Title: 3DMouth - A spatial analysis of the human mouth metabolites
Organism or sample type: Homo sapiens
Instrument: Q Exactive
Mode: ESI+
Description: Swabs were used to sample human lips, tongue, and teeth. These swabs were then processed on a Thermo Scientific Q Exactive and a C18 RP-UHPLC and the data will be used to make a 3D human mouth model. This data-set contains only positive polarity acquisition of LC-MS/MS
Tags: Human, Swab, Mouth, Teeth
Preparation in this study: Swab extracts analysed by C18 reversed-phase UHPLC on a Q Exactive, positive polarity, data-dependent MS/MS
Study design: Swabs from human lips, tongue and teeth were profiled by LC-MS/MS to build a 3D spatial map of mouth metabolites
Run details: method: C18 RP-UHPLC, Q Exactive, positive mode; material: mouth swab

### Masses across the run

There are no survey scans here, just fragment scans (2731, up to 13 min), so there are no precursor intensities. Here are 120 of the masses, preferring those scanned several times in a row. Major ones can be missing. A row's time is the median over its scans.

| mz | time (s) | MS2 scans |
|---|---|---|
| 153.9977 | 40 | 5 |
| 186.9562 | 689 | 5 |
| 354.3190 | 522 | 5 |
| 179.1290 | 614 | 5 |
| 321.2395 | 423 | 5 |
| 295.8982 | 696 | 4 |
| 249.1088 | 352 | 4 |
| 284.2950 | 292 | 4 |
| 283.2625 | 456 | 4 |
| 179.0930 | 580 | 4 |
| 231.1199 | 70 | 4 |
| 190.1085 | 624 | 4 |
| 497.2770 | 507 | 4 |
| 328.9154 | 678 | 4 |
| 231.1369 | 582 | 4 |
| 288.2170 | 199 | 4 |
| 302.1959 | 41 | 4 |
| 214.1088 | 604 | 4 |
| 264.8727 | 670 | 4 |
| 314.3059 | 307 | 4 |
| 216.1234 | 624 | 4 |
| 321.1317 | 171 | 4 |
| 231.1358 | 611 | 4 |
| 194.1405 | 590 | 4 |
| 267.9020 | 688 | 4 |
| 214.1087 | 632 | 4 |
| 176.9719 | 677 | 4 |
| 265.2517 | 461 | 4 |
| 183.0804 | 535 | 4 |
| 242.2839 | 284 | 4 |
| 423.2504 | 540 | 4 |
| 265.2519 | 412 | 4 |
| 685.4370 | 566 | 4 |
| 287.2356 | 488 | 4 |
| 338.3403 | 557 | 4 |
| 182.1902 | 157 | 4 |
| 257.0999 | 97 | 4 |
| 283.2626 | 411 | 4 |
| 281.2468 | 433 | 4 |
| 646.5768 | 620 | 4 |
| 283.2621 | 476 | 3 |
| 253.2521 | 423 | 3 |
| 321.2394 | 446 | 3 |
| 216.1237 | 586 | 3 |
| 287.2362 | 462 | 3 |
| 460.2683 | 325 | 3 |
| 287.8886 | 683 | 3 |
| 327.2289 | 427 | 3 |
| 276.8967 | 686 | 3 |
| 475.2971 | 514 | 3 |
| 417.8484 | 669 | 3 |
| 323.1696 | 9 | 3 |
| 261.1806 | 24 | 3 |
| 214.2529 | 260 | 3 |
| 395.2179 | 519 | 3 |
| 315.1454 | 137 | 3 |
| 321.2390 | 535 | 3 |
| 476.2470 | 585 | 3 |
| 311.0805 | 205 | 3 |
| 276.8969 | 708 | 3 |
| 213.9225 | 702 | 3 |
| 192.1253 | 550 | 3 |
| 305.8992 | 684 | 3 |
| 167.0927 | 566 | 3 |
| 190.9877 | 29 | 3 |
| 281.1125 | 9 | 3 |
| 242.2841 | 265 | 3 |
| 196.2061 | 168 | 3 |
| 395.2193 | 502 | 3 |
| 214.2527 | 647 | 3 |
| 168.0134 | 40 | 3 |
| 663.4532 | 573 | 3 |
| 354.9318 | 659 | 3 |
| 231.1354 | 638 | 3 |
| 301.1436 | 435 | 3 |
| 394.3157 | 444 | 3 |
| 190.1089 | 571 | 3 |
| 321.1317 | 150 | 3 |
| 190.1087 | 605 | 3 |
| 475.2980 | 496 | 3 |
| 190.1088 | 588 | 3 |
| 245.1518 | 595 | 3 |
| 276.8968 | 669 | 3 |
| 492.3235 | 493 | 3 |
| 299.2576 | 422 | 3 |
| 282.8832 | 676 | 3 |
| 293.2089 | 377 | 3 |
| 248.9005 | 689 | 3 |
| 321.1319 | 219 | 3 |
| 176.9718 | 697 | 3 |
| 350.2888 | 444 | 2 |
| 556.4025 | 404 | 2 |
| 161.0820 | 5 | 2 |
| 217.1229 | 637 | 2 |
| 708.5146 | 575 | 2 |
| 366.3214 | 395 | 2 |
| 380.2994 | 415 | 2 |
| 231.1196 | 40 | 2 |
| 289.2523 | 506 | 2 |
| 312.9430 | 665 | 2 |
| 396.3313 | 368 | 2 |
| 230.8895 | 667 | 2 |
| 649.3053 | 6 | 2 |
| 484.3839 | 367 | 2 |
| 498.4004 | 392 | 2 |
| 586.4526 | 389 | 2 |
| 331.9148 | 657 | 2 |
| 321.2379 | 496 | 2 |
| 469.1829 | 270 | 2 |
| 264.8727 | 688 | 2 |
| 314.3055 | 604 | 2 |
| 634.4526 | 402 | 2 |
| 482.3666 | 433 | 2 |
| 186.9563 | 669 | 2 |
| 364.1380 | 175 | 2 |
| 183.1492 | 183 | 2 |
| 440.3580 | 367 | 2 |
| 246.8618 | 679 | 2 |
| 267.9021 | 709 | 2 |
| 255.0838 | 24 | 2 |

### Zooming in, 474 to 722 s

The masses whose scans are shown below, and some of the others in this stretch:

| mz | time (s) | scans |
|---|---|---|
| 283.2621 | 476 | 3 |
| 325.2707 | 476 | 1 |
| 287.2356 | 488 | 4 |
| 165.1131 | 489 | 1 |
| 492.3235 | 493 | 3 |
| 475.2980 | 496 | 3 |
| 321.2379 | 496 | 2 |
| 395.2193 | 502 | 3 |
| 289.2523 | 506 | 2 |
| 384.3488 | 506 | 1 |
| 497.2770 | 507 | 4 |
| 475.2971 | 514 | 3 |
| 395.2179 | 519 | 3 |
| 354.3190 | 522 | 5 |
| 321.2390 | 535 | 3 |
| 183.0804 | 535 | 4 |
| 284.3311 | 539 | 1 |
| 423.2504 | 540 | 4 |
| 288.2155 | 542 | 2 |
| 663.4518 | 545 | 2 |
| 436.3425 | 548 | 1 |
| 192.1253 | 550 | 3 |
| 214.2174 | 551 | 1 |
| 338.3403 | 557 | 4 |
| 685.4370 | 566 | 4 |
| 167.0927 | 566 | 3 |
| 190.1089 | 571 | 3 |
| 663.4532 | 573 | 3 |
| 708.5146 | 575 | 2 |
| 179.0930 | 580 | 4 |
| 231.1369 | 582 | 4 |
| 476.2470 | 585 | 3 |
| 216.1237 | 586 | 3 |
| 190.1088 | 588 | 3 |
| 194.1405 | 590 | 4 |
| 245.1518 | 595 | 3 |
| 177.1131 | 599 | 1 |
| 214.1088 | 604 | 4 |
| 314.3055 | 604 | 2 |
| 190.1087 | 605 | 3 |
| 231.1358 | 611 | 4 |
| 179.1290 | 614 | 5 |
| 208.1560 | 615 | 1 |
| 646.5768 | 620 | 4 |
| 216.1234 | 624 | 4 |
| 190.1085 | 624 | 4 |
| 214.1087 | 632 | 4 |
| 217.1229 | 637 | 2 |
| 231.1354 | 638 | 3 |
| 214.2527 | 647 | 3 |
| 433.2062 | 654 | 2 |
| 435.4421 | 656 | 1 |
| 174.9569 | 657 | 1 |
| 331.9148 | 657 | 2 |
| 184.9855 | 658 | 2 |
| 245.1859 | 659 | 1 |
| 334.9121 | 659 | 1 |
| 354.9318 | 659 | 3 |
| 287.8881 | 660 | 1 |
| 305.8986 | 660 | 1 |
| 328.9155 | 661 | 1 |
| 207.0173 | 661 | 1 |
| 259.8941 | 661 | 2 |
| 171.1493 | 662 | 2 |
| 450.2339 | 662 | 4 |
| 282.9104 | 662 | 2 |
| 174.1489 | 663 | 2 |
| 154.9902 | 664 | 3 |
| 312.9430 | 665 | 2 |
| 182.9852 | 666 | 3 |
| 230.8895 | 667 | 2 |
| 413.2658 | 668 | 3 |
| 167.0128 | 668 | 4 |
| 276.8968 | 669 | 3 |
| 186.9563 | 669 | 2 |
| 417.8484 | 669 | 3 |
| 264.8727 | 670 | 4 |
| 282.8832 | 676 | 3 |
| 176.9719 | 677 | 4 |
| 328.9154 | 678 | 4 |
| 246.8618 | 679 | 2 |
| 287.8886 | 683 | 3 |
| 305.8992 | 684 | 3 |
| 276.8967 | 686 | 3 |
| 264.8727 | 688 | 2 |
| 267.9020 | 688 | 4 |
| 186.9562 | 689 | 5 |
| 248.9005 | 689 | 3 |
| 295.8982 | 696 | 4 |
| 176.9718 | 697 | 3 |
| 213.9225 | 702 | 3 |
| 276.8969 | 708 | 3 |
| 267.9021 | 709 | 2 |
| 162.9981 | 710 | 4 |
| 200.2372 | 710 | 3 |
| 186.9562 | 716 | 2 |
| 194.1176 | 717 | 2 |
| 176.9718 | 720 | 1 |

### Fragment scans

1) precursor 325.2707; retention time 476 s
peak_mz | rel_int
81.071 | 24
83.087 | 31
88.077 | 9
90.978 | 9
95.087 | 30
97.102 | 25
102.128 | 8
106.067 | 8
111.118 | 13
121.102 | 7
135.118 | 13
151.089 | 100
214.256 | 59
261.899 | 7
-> Tentative composition C20H37O3+. A better scan would help confirm this.

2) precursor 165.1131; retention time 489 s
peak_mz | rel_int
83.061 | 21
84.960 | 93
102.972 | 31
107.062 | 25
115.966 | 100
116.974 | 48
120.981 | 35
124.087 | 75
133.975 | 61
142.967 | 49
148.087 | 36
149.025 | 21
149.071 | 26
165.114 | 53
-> The ion is C8H13N4+. A better scan would help confirm this. Some main peaks are unassigned, so the spectrum may be mixed.

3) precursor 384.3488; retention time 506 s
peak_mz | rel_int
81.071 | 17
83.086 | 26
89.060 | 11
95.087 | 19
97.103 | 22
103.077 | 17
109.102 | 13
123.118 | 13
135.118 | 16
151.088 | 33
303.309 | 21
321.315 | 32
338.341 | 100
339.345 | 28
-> C23H46NO3+; most likely C23H45NO3 as [M+H]+. No structure assigned.
Fragment ions: m/z 81.071 C6H9+; m/z 83.086 C6H11+; m/z 95.087 C7H11+; m/z 97.103 C7H13+; m/z 103.077 C5H11O2+; m/z 109.102 C8H13+; m/z 123.118 C9H15+; m/z 135.118 C10H15+; m/z 303.309 C22H39+; m/z 321.315 C22H41O+ (loss of CH5NO2); m/z 338.341 C22H44NO+ (loss of CH2O2)

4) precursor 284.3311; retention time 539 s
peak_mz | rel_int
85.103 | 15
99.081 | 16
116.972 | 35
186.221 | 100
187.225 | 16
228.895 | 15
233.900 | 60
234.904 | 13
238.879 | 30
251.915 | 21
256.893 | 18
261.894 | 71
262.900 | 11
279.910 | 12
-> Small ions: 85.103 C6H13+. No confident formula. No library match.

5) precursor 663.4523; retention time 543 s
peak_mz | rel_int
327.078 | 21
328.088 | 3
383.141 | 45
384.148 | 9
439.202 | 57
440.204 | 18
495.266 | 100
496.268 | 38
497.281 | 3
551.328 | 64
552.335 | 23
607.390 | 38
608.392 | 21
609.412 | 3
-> C42H63O4P, seen as [M+H]+. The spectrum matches Tris(2,4-di-tert-butylphenyl)phosphate, CC(C)(C)c1ccc(OP(=O)(Oc2ccc(C(C)(C)C)cc2C(C)(C)C)Oc2ccc(C(C)(C)C)cc2C(C)(C)C)c(C(C)(C)C)c1 (MSI level 2). Class: Organic acids and derivatives / Organic phosphoric acids and derivatives.
Fragment ions: m/z 327.078 C18H16O4P+; m/z 383.141 C22H24O4P+; m/z 439.202 C26H32O4P+; m/z 495.266 C30H40O4P+; m/z 551.328 C34H48O4P+; m/z 607.390 C38H56O4P+ (loss of C4H8)

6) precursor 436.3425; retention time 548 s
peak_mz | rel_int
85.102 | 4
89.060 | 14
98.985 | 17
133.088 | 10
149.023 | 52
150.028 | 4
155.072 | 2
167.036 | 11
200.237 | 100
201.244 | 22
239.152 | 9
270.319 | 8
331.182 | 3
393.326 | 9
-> The ion is C26H46NO4+. A better scan would help confirm this.
Fragment ions: m/z 149.023 C8H5O3+; m/z 167.036 C8H7O4+; m/z 200.237 C13H30N+; m/z 270.319 C18H40N+

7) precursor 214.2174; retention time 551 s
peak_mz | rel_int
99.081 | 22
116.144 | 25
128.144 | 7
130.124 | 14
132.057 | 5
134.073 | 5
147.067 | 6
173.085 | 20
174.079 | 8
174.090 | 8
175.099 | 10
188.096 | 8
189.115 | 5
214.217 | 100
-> C13H28NO+; most likely C13H27NO as [M+H]+. No structure assigned.

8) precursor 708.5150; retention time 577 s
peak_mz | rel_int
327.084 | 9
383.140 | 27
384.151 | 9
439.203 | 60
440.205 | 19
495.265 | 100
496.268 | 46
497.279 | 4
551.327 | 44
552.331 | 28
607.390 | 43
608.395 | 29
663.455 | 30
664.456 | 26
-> Ranked ion formulas (unconfirmed): C37H75NO9P+, score 0.19. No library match.

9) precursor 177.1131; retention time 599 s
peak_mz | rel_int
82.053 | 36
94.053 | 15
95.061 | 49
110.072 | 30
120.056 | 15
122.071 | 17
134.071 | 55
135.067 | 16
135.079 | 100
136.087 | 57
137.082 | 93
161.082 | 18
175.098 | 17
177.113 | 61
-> Tentative composition C7H14N4Na+. This ion alone may not settle the call.
Fragment ions: m/z 95.061 C5H7N2+ (loss of C2H7N2Na); m/z 110.072 C5H8N3+ (loss of C2H6NNa); m/z 122.071 C6H8N3+; m/z 134.071 C5H9N3Na+ (loss of C2H5N); m/z 136.087 C7H10N3+; m/z 161.082 C6H10N4Na+ (loss of CH4); m/z 177.113 C7H14N4Na+ precursor

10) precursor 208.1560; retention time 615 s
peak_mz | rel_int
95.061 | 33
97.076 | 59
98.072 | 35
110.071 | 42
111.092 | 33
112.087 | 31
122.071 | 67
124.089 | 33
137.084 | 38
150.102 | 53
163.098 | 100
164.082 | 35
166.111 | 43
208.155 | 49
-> Tentative composition C10H18N5+.
Fragment ions: m/z 95.061 C5H7N2+; m/z 97.076 C5H9N2+; m/z 98.072 C4H8N3+; m/z 110.071 C5H8N3+ (loss of C5H10N2); m/z 111.092 C6H11N2+ (loss of C4H7N3); m/z 112.087 C5H10N3+ (loss of C5H8N2); m/z 122.071 C6H8N3+ (loss of C4H10N2); m/z 124.089 C6H10N3+ (loss of C4H8N2); m/z 137.084 C6H9N4+ (loss of C4H9N); m/z 150.102 C8H12N3+ (loss of C2H6N2); m/z 163.098 C8H11N4+ (loss of C2H7N); m/z 166.111 C7H12N5+ (loss of C3H6); m/z 208.155 C10H18N5+ precursor

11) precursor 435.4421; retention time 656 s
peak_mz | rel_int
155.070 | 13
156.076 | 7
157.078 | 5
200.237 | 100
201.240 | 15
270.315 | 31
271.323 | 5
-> Ranked ion formulas (unconfirmed): C27H55N4+, score 0.11. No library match.

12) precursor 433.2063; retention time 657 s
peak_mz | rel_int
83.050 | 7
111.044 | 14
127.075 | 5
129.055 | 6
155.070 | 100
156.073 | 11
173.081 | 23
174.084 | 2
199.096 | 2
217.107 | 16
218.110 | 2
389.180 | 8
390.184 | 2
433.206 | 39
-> Tentatively 1,4,7,14,17,20-hexaoxacyclohexacosane-8,13,21,26-tetrone, O=C1CCCCC(=O)OCCOCCOC(=O)CCCCC(=O)OCCOCCO1 (C20H32O10, [M+H]+). Likely class: Carboxylic acids and derivatives.
Structure candidates for C20H32O10 [M+H]+, most likely first: 1,4,7,14,17,20-hexaoxacyclohexacosane-8,13,21,26-tetrone, O=C1CCCCC(=O)OCCOCCOC(=O)CCCCC(=O)OCCOCCO1 67%; not listed 33%
Fragment ions: m/z 83.050 C5H7O+; m/z 111.044 C6H7O2+; m/z 127.075 C7H11O2+; m/z 129.055 C6H9O3+; m/z 155.070 C8H11O3+; m/z 173.081 C8H13O4+; m/z 217.107 C10H17O5+; m/z 389.180 C18H29O9+ (loss of C2H4O); m/z 433.206 C20H33O10+ precursor

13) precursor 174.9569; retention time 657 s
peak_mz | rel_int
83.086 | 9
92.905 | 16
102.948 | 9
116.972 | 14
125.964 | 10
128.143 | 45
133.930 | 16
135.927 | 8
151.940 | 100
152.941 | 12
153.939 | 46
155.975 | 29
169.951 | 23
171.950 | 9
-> Reads as inorganic or metal-containing ion.

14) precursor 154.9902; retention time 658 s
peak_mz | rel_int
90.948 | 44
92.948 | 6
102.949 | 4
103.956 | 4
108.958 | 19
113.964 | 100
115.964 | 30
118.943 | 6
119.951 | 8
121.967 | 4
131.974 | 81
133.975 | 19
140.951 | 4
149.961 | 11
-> Reads as inorganic or metal-containing ion.

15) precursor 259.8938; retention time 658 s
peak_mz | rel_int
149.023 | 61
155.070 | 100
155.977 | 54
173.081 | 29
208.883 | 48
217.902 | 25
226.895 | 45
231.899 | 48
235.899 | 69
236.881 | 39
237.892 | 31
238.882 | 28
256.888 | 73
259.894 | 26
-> Reads as inorganic or metal-containing ion.

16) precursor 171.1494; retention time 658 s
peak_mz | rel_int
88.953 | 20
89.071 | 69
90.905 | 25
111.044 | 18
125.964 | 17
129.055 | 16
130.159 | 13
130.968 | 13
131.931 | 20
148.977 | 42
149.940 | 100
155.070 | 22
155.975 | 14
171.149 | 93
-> C9H19N2O+; most likely C9H18N2O as [M+H]+. No structure assigned. Some main peaks are unassigned, so the spectrum may be mixed.

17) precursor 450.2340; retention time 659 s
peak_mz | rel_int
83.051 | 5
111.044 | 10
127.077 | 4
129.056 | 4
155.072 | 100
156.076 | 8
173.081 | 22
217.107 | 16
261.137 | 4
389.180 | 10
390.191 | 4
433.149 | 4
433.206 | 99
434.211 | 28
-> Likely 1,4,7,14,17,20-hexaoxacyclohexacosane-8,13,21,26-tetrone, O=C1CCCCC(=O)OCCOCCOC(=O)CCCCC(=O)OCCOCCO1 (C20H32O10, [M+NH4]+). Likely class: Carboxylic acids and derivatives.
Structure candidates for C20H32O10 [M+NH4]+, most likely first: 1,4,7,14,17,20-hexaoxacyclohexacosane-8,13,21,26-tetrone, O=C1CCCCC(=O)OCCOCCOC(=O)CCCCC(=O)OCCOCCO1 74%; not listed 26%
Fragment ions: m/z 83.051 C5H7O+; m/z 111.044 C6H7O2+; m/z 127.077 C7H11O2+; m/z 155.072 C8H11O3+; m/z 173.081 C8H13O4+; m/z 217.107 C10H17O5+; m/z 389.180 C18H29O9+ (loss of C2H7NO); m/z 433.206 C20H33O10+ (loss of NH3)

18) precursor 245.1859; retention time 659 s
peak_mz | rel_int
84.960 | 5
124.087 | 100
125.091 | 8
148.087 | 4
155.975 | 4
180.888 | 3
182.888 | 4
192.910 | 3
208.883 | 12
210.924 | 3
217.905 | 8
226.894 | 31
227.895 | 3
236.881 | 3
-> Tentative composition C12H25N2O3+.

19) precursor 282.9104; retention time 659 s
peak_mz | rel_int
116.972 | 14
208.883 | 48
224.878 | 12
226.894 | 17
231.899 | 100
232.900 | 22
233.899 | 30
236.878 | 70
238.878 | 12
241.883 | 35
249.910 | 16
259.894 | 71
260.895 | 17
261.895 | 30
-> Reads as inorganic or metal-containing ion.

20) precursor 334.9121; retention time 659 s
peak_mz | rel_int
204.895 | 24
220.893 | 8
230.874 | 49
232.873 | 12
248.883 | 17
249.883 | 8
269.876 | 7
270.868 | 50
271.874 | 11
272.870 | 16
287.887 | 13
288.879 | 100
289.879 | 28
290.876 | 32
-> Reads as inorganic or metal-containing ion.

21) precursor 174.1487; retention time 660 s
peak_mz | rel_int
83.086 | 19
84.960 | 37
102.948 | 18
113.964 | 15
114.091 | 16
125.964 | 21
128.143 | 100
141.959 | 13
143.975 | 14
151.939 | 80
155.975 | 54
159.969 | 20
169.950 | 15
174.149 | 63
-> C9H20NO2+; most likely C9H19NO2 as [M+H]+. No structure assigned. Some main peaks are unassigned, so the spectrum may be mixed.

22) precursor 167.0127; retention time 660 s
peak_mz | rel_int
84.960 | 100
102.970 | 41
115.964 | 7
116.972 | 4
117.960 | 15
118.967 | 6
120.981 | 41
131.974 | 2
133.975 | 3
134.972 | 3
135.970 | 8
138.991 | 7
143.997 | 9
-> Reads as inorganic or metal-containing ion.

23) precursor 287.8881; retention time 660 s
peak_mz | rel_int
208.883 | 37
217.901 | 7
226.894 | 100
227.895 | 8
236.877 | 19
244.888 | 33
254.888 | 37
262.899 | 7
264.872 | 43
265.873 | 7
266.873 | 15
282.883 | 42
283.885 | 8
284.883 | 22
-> Reads as inorganic or metal-containing ion.

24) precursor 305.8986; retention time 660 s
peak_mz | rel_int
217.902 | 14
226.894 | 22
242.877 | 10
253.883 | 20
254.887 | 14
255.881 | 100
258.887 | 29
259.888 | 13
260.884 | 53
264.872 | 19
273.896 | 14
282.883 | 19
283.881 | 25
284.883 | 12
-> Reads as inorganic or metal-containing ion.

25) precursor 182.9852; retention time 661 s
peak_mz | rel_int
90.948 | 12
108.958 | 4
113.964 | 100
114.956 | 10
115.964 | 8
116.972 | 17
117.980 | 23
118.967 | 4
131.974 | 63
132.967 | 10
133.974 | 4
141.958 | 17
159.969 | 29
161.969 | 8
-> Reads as inorganic or metal-containing ion.

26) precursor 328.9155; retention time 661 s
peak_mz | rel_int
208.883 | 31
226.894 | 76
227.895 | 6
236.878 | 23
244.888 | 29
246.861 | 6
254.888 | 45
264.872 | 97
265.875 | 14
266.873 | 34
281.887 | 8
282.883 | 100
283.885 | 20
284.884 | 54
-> Reads as inorganic or metal-containing ion.

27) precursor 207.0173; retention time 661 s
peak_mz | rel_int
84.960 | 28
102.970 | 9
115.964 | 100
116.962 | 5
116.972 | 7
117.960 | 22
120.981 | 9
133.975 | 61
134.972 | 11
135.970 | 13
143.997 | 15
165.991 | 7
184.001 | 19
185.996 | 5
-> Reads as inorganic or metal-containing ion.

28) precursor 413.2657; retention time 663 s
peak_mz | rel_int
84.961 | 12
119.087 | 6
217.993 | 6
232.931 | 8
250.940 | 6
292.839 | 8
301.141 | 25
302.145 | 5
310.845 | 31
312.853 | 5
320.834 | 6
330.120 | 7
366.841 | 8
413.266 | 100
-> Tentative composition C24H38NaO4+. A better scan would help confirm this.

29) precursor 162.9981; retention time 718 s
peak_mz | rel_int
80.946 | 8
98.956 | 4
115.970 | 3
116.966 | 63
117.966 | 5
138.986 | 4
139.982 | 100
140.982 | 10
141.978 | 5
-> Reads as inorganic or metal-containing ion.

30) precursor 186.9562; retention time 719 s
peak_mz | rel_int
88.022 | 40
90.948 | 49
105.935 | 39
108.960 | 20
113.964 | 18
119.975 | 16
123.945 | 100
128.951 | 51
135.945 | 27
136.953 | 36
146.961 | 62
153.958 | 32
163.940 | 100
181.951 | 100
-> Reads as inorganic or metal-containing ion.

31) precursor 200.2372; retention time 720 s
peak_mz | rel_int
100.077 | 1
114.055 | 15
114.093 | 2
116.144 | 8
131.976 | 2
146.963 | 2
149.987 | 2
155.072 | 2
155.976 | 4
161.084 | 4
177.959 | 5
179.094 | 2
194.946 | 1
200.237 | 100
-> Tentative composition C13H30N+.

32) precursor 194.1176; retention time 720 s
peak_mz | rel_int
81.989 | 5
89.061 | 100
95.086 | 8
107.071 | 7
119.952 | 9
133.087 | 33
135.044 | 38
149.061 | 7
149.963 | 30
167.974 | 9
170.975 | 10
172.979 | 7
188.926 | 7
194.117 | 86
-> Tentative composition C11H16NO2+.
Fragment ions: m/z 95.086 C7H11+ (loss of C4H5NO2); m/z 135.044 C8H7O2+ (loss of C3H9N); m/z 149.061 C9H9O2+ (loss of C2H7N); m/z 194.117 C11H16NO2+ precursor

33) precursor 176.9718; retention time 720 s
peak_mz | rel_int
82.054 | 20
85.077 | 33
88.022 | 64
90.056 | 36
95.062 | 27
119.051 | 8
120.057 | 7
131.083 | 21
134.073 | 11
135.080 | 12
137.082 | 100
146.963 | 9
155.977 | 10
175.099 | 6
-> Reads as inorganic or metal-containing ion. A better scan would help confirm this.

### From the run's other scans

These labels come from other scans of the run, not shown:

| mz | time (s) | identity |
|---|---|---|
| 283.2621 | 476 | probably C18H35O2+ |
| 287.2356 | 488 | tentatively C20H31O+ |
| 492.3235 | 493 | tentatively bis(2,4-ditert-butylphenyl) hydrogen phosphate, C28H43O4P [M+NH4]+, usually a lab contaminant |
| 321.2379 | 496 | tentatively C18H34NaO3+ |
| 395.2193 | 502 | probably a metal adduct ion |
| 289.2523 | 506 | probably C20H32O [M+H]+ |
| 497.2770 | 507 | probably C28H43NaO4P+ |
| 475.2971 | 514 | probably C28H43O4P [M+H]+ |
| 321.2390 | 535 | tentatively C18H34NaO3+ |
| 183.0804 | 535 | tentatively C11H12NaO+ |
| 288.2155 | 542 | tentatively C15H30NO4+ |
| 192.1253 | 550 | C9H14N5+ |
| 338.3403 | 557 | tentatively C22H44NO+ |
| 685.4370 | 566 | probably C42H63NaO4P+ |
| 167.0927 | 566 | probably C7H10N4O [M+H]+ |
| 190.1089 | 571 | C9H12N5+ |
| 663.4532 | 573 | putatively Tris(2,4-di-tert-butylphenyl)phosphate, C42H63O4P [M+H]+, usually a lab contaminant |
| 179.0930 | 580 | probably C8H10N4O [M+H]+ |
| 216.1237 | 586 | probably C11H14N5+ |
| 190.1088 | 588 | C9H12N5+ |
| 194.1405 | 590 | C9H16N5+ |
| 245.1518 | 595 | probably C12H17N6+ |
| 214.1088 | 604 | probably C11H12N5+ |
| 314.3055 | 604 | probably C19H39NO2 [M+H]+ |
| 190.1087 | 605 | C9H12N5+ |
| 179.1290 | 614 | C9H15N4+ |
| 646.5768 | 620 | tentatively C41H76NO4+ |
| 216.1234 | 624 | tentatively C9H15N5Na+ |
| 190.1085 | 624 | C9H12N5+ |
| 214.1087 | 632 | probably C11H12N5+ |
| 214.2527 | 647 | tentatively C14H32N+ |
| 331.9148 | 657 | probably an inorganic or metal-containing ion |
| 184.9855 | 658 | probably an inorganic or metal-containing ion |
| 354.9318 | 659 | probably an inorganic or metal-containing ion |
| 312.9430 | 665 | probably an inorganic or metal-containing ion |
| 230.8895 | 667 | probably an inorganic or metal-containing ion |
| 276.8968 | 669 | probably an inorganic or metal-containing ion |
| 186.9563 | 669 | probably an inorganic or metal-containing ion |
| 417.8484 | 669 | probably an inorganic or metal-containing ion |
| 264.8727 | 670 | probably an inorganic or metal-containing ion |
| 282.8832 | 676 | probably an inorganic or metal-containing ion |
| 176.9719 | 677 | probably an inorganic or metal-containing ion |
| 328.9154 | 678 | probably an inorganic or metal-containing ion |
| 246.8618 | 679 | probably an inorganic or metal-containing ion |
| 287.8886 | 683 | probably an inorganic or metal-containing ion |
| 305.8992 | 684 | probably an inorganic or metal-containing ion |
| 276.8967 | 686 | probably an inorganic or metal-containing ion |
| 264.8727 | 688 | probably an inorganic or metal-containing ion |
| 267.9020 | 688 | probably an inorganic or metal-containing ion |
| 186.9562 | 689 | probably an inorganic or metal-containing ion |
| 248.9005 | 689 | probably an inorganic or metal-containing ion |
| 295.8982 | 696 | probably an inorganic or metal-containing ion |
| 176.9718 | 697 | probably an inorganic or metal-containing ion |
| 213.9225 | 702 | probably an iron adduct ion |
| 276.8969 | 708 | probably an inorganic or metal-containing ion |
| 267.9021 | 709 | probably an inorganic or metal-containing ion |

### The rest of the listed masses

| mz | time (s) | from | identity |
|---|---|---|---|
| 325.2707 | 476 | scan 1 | tentatively C20H37O3+ |
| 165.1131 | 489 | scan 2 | probably C8H13N4+ (the spectrum may be mixed) |
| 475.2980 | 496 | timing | probably [M+H]+ of the molecule that gives 492.3235 (C28H43O4P), usually a lab contaminant |
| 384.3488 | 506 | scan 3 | probably C23H45NO3 [M+H]+ |
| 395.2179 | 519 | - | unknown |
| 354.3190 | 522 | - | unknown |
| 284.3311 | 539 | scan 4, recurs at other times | unknown (perhaps background, or a peak's tail) |
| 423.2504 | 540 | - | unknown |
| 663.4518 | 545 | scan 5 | putatively Tris(2,4-di-tert-butylphenyl)phosphate, C42H63O4P [M+H]+, usually a lab contaminant |
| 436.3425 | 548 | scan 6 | probably C26H46NO4+ |
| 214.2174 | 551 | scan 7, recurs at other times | probably C13H27NO [M+H]+ (perhaps background, or a peak's tail) |
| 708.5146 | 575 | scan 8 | unknown |
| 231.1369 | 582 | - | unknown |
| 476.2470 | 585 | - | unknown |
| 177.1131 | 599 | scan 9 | tentatively C7H14N4Na+ |
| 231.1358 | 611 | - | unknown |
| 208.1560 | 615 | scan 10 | tentatively C10H18N5+ |
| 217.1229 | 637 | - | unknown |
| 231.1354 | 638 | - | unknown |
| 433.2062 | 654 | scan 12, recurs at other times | tentatively 1,4,7,14,17,20-hexaoxacyclohexacosane-8,13,21,26-tetrone, C20H32O10 [M+H]+, usually a lab contaminant (perhaps background, or a peak's tail) |
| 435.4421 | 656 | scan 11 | unknown |
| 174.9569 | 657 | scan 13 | probably an inorganic or metal-containing ion |
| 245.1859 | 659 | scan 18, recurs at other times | tentatively C12H25N2O3+ (perhaps background, or a peak's tail) |
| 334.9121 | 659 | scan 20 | probably an inorganic or metal-containing ion |
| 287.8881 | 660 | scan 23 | probably an inorganic or metal-containing ion |
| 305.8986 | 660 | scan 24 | probably an inorganic or metal-containing ion |
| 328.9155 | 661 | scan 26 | probably an inorganic or metal-containing ion |
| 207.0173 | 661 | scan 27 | probably an inorganic or metal-containing ion |
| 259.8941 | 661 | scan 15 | probably an inorganic or metal-containing ion |
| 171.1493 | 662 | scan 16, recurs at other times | probably C9H18N2O [M+H]+ (the spectrum may be mixed) (perhaps background, or a peak's tail) |
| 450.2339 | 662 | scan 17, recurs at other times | likely 1,4,7,14,17,20-hexaoxacyclohexacosane-8,13,21,26-tetrone, C20H32O10 [M+NH4]+, usually a lab contaminant (perhaps background, or a peak's tail) |
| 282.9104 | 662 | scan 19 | probably an inorganic or metal-containing ion |
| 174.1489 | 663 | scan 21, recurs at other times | probably C9H19NO2 [M+H]+ (the spectrum may be mixed) (perhaps background, or a peak's tail) |
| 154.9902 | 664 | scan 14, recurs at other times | probably an inorganic or metal-containing ion (perhaps background, or a peak's tail) |
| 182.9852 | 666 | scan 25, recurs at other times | probably an inorganic or metal-containing ion (perhaps background, or a peak's tail) |
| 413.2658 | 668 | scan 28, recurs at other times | tentatively C24H38NaO4+ (perhaps background, or a peak's tail) |
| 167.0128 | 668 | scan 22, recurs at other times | probably an inorganic or metal-containing ion (perhaps background, or a peak's tail) |
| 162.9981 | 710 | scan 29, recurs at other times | probably an inorganic or metal-containing ion (perhaps background, or a peak's tail) |
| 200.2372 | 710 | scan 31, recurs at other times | tentatively C13H30N+ (perhaps background, or a peak's tail) |
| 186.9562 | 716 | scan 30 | probably an inorganic or metal-containing ion |
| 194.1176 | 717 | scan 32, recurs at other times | tentatively C11H16NO2+ (perhaps background, or a peak's tail) |
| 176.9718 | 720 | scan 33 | probably an inorganic or metal-containing ion |

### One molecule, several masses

- At 493 s, 2 masses probably come from one molecule, tentatively bis(2,4-ditert-butylphenyl) hydrogen phosphate (C28H43O4P), usually a lab contaminant: 492.3235 [M+NH4]+ and 475.2980 [M+H]+.